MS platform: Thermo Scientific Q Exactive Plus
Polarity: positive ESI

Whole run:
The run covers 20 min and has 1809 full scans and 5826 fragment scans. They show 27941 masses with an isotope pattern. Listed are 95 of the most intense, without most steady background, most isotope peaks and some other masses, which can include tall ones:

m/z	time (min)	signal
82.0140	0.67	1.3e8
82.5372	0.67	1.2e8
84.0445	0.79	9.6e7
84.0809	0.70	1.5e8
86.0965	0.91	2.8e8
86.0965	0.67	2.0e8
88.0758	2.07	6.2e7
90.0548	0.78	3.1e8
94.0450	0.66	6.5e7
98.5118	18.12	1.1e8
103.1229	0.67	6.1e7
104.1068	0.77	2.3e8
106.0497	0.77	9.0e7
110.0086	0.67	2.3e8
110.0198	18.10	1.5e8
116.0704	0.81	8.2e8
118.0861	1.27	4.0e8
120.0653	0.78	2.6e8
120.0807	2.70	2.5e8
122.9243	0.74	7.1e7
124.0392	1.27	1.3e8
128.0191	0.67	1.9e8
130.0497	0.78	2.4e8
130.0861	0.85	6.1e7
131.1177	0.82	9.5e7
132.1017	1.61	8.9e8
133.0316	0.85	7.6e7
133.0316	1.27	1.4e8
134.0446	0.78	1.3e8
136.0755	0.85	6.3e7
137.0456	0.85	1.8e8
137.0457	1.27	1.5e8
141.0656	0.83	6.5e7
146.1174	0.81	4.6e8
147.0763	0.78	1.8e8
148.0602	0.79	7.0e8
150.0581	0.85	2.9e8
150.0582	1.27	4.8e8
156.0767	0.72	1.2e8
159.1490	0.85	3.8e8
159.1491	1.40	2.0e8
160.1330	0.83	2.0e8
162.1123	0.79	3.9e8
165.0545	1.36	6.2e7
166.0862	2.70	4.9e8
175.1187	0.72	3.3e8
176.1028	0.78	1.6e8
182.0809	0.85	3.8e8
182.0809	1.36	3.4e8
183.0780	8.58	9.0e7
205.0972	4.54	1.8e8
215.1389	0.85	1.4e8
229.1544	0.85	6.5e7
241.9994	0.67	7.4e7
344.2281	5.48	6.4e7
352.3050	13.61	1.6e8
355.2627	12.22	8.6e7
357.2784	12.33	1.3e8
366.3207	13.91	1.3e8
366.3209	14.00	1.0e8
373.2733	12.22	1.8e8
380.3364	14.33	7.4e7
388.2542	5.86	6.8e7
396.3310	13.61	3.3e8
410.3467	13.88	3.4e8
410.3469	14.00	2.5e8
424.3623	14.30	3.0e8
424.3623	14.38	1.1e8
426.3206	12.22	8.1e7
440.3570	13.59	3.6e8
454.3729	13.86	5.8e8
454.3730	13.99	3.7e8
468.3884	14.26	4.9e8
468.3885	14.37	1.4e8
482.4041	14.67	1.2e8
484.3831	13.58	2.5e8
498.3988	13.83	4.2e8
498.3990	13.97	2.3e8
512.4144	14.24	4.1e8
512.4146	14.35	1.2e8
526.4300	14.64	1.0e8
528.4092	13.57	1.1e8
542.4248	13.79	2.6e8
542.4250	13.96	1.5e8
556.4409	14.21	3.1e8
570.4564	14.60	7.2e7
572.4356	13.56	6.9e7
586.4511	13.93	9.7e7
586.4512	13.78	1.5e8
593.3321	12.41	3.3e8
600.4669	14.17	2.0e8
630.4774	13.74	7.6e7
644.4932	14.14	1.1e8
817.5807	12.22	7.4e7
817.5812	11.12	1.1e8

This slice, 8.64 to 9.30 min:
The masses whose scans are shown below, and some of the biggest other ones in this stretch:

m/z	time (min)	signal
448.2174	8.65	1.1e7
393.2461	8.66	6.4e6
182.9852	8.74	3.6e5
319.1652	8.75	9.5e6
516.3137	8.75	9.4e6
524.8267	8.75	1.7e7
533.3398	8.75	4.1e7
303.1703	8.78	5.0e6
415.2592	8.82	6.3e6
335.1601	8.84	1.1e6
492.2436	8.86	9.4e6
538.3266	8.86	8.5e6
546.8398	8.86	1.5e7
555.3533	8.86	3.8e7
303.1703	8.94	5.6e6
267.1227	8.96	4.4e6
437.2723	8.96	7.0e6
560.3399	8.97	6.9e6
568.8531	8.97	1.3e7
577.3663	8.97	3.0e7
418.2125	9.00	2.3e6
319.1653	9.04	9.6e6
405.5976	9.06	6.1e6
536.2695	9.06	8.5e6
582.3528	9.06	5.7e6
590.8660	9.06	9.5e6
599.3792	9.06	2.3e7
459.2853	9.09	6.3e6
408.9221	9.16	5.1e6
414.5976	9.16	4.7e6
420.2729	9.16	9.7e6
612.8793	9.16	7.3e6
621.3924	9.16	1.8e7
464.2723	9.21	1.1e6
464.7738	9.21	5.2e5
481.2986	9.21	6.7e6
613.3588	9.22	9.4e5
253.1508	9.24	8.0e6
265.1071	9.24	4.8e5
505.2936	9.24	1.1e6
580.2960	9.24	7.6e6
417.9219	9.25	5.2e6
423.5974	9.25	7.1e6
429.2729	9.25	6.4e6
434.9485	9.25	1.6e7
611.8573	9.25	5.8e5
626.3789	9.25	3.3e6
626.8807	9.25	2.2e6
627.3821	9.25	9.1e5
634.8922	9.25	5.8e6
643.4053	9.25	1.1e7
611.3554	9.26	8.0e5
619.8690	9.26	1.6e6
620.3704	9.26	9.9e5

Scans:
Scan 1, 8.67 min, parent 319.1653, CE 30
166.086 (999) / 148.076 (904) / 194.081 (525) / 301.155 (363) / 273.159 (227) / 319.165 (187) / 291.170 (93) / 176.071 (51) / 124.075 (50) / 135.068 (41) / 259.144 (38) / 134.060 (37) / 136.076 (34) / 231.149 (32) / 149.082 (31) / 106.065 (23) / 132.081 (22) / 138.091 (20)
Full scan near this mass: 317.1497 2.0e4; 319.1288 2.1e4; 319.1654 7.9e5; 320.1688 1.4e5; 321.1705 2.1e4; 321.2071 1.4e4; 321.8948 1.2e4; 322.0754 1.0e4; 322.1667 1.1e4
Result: C17H23N2O4+; most likely C17H22N2O4 as [M+H]+. No structure assigned. (p = 0.96).
Peak formulas, by exact mass:
- 124.075 C7H10NO+
- 148.076 C9H10NO+
- 166.086 C9H12NO2+
- 176.071 C10H10NO2+
- 194.081 C10H12NO3+
- 273.159 C16H21N2O2+ loss of CH2O2
- 291.170 C16H23N2O3+ loss of CO
- 301.155 C17H21N2O3+ loss of H2O
- 319.165 C17H23N2O4+ precursor

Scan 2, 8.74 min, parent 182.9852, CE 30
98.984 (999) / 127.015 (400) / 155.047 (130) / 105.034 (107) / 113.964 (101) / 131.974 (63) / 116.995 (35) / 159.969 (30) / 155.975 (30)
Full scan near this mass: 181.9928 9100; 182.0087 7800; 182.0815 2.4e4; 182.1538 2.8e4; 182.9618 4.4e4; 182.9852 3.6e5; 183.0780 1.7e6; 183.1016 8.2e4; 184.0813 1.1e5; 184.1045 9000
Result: Likely inorganic or metal-containing ion. (p = 0.80) The spectrum may be mixed.

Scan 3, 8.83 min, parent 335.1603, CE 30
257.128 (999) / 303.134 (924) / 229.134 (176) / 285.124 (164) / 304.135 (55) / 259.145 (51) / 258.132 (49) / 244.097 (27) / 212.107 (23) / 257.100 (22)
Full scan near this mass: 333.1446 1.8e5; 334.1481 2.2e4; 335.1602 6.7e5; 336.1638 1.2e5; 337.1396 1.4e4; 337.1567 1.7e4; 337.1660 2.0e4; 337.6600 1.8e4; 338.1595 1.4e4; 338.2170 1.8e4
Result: C17H23N2O5+; most likely C17H22N2O5 as [M+H]+. No structure assigned. (p = 0.97).
Peak formulas, by exact mass:
- 229.134 C14H17N2O+
- 257.128 C15H17N2O2+ loss of C2H6O3
- 259.145 C15H19N2O2+ loss of C2H4O3
- 285.124 C16H17N2O3+
- 303.134 C16H19N2O4+ loss of CH4O

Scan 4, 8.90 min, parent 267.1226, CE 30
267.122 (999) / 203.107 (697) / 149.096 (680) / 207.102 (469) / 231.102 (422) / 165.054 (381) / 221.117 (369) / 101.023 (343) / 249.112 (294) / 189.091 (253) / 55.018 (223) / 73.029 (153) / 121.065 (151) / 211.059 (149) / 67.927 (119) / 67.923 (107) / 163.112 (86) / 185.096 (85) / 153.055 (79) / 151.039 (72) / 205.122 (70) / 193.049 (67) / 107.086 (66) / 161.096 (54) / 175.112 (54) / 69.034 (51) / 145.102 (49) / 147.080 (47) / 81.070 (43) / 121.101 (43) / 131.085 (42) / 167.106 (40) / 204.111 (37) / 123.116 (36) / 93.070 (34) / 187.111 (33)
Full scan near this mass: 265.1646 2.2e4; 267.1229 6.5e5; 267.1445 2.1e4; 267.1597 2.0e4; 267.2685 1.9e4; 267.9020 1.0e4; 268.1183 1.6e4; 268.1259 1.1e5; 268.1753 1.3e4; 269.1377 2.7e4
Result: Tentative composition C14H19O5+. (p = 0.79).
Peak formulas, by exact mass:
- 55.018 C3H3O+
- 69.034 C4H5O+
- 73.029 C3H5O2+
- 81.070 C6H9+
- 93.070 C7H9+
- 101.023 C4H5O3+
- 107.086 C8H11+
- 121.065 C8H9O+
- 121.101 C9H13+
- 123.116 C9H15+
- 131.085 C10H11+
- 145.102 C11H13+
- 147.080 C10H11O+
- 149.096 C10H13O+
- 151.039 C8H7O3+
- 153.055 C8H9O3+
- 161.096 C11H13O+
- 163.112 C11H15O+
- 165.054 C9H9O3+
- 167.106 C10H15O2+
- 175.112 C12H15O+ loss of C2H4O4
- 185.096 C13H13O+
- 189.091 C12H13O2+ loss of C2H6O3
- 193.049 C10H9O4+ loss of C4H10O
- 203.107 C13H15O2+ loss of CH2O2 + H2O
- 205.122 C13H17O2+ loss of CH2O3
- 207.102 C12H15O3+ loss of C2H4O2
- 211.059 C10H11O5+ loss of C4H8
- 221.117 C13H17O3+ loss of CH2O2
- 231.102 C14H15O3+ loss of 2 H2O
- 249.112 C14H17O4+ loss of H2O
- 267.122 C14H19O5+ precursor

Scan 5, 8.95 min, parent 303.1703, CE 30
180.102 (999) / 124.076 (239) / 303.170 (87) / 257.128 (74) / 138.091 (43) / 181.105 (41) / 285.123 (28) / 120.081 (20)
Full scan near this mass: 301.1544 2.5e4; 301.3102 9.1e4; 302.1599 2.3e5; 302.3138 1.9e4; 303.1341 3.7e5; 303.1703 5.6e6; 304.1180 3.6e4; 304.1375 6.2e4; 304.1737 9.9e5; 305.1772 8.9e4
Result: Tentative composition C17H23N2O3+. (p = 0.53).
Peak formulas, by exact mass:
- 124.076 C7H10NO+
- 138.091 C8H12NO+
- 180.102 C10H14NO2+
- 257.128 C15H17N2O2+ loss of C2H6O
- 303.170 C17H23N2O3+ precursor

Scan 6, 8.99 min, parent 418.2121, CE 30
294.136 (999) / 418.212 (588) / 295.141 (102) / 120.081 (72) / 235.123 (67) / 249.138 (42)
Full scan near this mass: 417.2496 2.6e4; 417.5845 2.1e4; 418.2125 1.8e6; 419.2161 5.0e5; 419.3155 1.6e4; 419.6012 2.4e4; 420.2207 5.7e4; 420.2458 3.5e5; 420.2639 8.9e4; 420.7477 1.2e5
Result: Formula candidates: C25H28N3O3+ 0.89. If right, neutral C25H27N3O3, [M+H]+. If C25H28N3O3+: peaks explained: 249.138 C17H17N2+, 235.123 C16H15N2+, 120.081 C8H10N+. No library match.

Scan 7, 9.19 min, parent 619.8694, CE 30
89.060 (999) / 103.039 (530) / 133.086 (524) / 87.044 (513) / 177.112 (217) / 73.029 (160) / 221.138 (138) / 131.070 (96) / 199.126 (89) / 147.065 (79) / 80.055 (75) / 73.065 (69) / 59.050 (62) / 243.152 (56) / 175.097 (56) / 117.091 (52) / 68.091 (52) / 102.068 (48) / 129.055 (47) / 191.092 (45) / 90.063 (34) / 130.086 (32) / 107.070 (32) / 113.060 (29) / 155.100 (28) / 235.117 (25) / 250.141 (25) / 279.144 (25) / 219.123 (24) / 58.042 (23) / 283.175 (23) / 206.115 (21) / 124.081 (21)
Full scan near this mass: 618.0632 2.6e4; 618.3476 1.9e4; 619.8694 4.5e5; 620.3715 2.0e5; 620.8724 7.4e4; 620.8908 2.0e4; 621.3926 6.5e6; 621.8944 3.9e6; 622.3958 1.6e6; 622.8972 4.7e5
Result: Small ions: 147.065 C6H11O4+, 131.070 C6H11O3+, 117.091 C6H13O2+, 103.039 C4H7O3+, 89.060 C4H9O2+, 87.044 C4H7O2+, 73.065 C4H9O+, 73.029 C3H5O2+, 59.050 C3H7O+. Possible markers: 89.060 (polyethylene glycol unit). No confident formula. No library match.

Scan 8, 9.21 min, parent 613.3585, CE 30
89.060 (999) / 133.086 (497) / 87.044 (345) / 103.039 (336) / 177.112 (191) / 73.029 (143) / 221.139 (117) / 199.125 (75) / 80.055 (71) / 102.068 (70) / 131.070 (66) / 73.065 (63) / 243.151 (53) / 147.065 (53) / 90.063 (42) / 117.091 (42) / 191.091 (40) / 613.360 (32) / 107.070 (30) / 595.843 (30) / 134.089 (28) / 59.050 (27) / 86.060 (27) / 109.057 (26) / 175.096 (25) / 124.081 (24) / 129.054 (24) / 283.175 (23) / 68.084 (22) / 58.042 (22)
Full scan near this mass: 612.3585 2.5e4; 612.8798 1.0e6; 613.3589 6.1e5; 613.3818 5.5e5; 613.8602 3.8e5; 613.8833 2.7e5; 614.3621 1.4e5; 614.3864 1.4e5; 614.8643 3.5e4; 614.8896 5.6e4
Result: Formula candidates: C32H53O11+ 0.68. If right, neutral C32H52O11, [M+H]+. If C32H53O11+: fragment formulas: 221.139 C10H21O5+, 177.112 C8H17O4+, 147.065 C6H11O4+, 131.070 C6H11O3+, 117.091 C6H13O2+, 103.039 C4H7O3+, 89.060 C4H9O2+, 87.044 C4H7O2+, 73.065 C4H9O+, 73.029 C3H5O2+. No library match. The spectrum may be mixed.

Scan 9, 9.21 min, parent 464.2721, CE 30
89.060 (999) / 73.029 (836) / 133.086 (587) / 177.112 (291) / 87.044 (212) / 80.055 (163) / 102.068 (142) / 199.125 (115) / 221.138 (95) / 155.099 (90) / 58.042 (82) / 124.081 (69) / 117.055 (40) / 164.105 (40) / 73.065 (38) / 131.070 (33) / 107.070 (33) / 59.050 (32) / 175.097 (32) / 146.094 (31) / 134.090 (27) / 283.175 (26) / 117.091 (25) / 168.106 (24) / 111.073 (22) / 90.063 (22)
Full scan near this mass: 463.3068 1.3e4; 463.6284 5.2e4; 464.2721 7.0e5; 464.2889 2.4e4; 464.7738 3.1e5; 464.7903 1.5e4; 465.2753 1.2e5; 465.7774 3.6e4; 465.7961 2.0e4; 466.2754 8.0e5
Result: Small ions: 89.060 C4H9O2+, 87.044 C4H7O2+, 73.029 C3H5O2+. Possible markers: 89.060 (polyethylene glycol unit). No confident formula. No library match.

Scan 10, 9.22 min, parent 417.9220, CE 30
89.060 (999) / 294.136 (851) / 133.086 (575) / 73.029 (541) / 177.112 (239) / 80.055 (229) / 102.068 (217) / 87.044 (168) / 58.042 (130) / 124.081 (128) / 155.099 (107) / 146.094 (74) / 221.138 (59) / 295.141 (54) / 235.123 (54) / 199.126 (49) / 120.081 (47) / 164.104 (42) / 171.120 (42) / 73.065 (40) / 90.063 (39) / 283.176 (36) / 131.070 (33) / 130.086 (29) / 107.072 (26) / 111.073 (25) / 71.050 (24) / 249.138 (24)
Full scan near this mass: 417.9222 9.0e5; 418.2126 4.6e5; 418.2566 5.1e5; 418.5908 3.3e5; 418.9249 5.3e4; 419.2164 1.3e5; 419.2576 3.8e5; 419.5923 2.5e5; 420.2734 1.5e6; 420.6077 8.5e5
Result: Likely multiply charged ion. This ion alone may not settle the call. (p = 0.90) The spectrum may be mixed.

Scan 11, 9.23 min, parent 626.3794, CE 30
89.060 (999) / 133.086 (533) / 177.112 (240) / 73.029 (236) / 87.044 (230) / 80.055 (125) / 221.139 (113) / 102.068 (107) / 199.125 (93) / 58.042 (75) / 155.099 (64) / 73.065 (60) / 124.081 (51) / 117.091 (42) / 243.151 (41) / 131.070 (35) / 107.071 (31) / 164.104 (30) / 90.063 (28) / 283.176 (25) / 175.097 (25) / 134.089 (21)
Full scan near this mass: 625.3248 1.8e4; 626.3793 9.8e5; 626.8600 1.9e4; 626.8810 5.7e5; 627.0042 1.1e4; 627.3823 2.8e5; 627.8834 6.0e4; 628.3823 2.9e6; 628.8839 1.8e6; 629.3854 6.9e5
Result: Small ions: 89.060 C4H9O2+, 87.044 C4H7O2+, 73.065 C4H9O+, 73.029 C3H5O2+. Possible markers: 89.060 (polyethylene glycol unit). No confident formula. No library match.

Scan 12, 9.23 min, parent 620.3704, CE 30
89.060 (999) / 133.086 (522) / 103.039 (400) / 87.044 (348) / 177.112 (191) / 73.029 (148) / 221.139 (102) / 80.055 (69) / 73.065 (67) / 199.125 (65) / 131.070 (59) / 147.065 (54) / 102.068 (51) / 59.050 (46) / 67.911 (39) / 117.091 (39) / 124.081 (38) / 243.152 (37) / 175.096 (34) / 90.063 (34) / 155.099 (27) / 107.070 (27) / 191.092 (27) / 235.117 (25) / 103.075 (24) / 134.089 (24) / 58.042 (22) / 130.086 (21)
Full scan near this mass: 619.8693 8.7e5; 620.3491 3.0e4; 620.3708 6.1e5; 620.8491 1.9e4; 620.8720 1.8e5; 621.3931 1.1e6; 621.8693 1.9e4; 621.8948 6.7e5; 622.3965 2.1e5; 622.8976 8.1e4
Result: Formula candidates: C34H55NO7P+ 0.56. If right, neutral C34H54NO7P, [M+H]+. If C34H55NO7P+: fragments: 147.065 C6H11O4+, 131.070 C6H11O3+, 103.039 C4H7O3+, 87.044 C4H7O2+, 73.065 C4H9O+, 73.029 C3H5O2+, 59.050 C3H7O+. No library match. The spectrum may be mixed.

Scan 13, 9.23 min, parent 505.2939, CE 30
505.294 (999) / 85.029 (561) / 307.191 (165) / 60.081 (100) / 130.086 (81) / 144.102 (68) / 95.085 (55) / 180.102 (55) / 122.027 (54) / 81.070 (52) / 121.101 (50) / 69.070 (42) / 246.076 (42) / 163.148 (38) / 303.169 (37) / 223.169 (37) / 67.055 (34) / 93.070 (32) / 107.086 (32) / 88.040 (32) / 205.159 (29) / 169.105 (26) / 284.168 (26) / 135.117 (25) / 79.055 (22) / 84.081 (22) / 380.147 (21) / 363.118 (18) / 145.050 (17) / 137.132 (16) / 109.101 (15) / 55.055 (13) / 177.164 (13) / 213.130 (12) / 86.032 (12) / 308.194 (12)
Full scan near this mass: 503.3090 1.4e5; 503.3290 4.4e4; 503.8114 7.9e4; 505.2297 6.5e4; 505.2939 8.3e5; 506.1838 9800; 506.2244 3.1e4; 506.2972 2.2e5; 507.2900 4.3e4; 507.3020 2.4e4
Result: Small ions: 163.148 C12H19+, 144.102 C7H14NO2+, 130.086 C6H12NO2+, 121.101 C9H13+, 107.086 C8H11+, 95.085 C7H11+, 93.070 C7H9+, 88.040 C3H6NO2+, 85.029 C4H5O2+, 81.070 C6H9+, 69.070 C5H9+, 67.055 C5H7+, 60.081 C3H10N+. Possible markers: 85.029 (the acylcarnitine marker). Formula candidates: C24H45N2O7S+ 0.36. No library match.

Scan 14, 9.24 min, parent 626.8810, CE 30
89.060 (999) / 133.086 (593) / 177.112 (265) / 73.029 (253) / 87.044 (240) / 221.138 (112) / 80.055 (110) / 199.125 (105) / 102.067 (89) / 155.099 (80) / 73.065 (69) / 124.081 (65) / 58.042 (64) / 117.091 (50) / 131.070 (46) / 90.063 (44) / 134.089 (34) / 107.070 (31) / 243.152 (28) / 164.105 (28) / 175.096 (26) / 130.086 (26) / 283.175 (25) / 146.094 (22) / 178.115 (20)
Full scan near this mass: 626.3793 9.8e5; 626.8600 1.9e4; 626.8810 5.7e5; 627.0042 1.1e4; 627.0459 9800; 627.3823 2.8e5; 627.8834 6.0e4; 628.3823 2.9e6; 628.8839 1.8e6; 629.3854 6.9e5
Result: Small ions: 117.091 C6H13O2+, 89.060 C4H9O2+, 87.044 C4H7O2+, 73.065 C4H9O+, 73.029 C3H5O2+. Possible markers: 89.060 (polyethylene glycol unit). No confident formula. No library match. The spectrum may be mixed.

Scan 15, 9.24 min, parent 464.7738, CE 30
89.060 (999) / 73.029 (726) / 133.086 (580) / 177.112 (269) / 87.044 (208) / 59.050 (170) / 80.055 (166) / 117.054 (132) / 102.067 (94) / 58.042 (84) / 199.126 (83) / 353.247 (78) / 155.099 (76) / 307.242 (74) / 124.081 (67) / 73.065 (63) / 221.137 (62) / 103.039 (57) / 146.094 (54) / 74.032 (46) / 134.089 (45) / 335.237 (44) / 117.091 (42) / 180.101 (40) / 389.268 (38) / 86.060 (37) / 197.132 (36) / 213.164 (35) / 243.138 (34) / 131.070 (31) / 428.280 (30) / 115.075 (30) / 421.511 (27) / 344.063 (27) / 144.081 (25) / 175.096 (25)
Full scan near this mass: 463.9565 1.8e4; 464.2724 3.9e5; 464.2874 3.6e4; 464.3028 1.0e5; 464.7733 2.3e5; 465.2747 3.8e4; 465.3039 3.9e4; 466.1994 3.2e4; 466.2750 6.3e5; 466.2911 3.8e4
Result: Small ions: 117.054 C5H9O3+, 103.039 C4H7O3+, 89.060 C4H9O2+, 87.044 C4H7O2+, 73.065 C4H9O+, 73.029 C3H5O2+, 59.050 C3H7O+. Possible markers: 89.060 (polyethylene glycol unit). No confident formula. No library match. The spectrum may be mixed.

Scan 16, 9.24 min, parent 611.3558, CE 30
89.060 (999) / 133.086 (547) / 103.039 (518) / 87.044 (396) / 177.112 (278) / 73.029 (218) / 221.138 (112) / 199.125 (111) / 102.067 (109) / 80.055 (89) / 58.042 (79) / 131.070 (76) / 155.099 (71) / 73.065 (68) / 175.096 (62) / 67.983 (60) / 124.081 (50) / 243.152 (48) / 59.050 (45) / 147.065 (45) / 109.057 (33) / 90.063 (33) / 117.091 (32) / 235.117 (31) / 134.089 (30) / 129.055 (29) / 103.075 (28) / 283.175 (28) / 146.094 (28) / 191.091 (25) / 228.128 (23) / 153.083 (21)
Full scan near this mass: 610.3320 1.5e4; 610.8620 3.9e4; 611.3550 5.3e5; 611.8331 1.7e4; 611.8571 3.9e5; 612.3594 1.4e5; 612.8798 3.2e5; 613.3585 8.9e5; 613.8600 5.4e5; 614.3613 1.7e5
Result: Small ions: 131.070 C6H11O3+, 103.039 C4H7O3+, 89.060 C4H9O2+, 87.044 C4H7O2+, 73.065 C4H9O+, 73.029 C3H5O2+. Possible markers: 89.060 (polyethylene glycol unit). Formula candidates: C30H56ClO10+ 0.21. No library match.

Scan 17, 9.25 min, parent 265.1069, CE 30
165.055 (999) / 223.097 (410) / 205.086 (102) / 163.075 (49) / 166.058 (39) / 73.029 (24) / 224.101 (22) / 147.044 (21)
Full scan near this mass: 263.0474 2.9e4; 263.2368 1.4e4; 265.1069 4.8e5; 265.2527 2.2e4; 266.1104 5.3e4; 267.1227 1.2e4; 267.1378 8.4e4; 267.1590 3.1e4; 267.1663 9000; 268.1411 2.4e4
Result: Composition C14H17O5+; not identified further. (p = 0.98).
Peak formulas, by exact mass:
- 163.075 C10H11O2+
- 165.055 C9H9O3+
- 205.086 C12H13O3+ loss of C2H4O2
- 223.097 C12H15O4+ loss of C2H2O

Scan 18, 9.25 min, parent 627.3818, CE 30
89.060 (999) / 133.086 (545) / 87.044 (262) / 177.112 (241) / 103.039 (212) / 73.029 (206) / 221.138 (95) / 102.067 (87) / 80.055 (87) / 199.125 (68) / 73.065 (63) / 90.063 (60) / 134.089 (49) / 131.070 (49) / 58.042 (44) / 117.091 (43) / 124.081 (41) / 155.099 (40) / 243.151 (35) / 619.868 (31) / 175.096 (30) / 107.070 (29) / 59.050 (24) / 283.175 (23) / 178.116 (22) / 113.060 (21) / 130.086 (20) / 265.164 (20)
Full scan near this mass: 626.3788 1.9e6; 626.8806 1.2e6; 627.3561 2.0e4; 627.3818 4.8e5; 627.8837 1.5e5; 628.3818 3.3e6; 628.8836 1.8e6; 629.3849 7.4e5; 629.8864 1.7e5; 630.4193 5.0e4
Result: Small ions: 103.039 C4H7O3+, 89.060 C4H9O2+, 87.044 C4H7O2+, 73.065 C4H9O+, 73.029 C3H5O2+. Possible markers: 89.060 (polyethylene glycol unit). No confident formula. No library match. The spectrum may be mixed.

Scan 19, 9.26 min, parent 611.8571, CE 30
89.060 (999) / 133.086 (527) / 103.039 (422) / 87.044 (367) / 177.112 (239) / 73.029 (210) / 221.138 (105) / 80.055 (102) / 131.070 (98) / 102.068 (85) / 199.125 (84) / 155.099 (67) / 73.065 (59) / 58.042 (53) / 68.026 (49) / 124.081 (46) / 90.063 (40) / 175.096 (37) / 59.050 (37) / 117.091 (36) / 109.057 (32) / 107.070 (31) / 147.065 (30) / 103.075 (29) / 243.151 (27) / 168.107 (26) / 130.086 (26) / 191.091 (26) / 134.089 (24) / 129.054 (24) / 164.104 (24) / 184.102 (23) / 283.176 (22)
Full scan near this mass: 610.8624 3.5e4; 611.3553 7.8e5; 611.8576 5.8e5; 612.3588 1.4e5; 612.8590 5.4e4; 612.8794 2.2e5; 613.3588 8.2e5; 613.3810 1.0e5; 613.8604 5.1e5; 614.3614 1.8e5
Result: Small ions: 131.070 C6H11O3+, 103.039 C4H7O3+, 89.060 C4H9O2+, 87.044 C4H7O2+, 73.065 C4H9O+, 73.029 C3H5O2+. Possible markers: 89.060 (polyethylene glycol unit). No confident formula. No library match. The spectrum may be mixed.

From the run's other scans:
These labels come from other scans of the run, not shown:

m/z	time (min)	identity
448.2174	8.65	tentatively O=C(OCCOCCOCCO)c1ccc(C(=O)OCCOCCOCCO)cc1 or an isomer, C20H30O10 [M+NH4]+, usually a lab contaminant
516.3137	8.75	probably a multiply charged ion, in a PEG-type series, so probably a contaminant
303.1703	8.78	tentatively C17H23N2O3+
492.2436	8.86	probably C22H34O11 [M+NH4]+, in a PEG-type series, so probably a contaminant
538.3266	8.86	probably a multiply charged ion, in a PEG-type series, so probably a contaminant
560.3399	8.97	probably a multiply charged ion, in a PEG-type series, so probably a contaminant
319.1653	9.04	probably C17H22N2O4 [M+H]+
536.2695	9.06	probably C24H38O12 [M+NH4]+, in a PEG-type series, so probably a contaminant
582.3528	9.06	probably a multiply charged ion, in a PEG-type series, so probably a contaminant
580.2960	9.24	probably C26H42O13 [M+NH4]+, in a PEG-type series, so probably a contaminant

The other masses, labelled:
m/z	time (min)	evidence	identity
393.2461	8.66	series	likely a PEG-type polymer or detergent, one of a series with steps of C2H4O
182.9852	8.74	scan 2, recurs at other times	probably an inorganic or metal-containing ion (perhaps background, or a peak's tail)
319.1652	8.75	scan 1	probably C17H22N2O4 [M+H]+
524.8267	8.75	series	likely a PEG-type polymer or detergent, one of a series with steps of C2H4O
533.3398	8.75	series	likely a PEG-type polymer or detergent, one of a series with steps of C2H4O
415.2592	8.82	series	likely a PEG-type polymer or detergent, one of a series with steps of C2H4O
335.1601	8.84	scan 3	probably C17H22N2O5 [M+H]+
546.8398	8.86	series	likely a PEG-type polymer or detergent, one of a series with steps of C2H4O
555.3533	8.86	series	likely a PEG-type polymer or detergent, one of a series with steps of C2H4O
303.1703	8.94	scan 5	tentatively C17H23N2O3+
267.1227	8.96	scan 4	tentatively C14H19O5+
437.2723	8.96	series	likely a PEG-type polymer or detergent, one of a series with steps of C2H4O
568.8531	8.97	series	likely a PEG-type polymer or detergent, one of a series with steps of C2H4O
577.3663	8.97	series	likely a PEG-type polymer or detergent, one of a series with steps of C2H4O
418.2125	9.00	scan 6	unknown
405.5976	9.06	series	likely a PEG-type polymer or detergent, one of a series with steps of C2H4O
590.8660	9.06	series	likely a PEG-type polymer or detergent, one of a series with steps of C2H4O
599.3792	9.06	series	likely a PEG-type polymer or detergent, one of a series with steps of C2H4O
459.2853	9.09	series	likely a PEG-type polymer or detergent, one of a series with steps of C2H4O
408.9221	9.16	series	likely a PEG-type polymer or detergent, one of a series with steps of C2H4O
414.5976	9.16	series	likely a PEG-type polymer or detergent, one of a series with steps of C2H4O
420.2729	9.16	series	likely a PEG-type polymer or detergent, one of a series with steps of C2H4O
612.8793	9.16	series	likely a PEG-type polymer or detergent, one of a series with steps of C2H4O
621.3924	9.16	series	likely a PEG-type polymer or detergent, one of a series with steps of C2H4O
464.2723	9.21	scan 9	unknown
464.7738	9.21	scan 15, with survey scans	probably an isotope peak of 464.2723
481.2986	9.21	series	likely a PEG-type polymer or detergent, one of a series with steps of C2H4O
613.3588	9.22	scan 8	unknown
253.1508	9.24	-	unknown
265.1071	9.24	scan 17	C14H17O5+
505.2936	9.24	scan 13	unknown
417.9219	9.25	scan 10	probably a multiply charged ion, in a PEG-type series, so probably a contaminant
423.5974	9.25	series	likely a PEG-type polymer or detergent, one of a series with steps of C2H4O
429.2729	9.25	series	likely a PEG-type polymer or detergent, one of a series with steps of C2H4O
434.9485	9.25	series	likely a PEG-type polymer or detergent, one of a series with steps of C2H4O
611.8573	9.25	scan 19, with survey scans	probably an isotope peak of 611.3554
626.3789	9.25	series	likely a PEG-type polymer or detergent, one of a series with steps of C2H4O
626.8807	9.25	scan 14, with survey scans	probably an isotope peak of 626.3789
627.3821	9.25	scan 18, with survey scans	probably an isotope peak of 626.3789
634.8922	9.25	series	likely a PEG-type polymer or detergent, one of a series with steps of C2H4O
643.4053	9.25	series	likely a PEG-type polymer or detergent, one of a series with steps of C2H4O
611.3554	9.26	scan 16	unknown
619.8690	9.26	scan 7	unknown
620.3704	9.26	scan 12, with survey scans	probably an isotope peak of 619.8690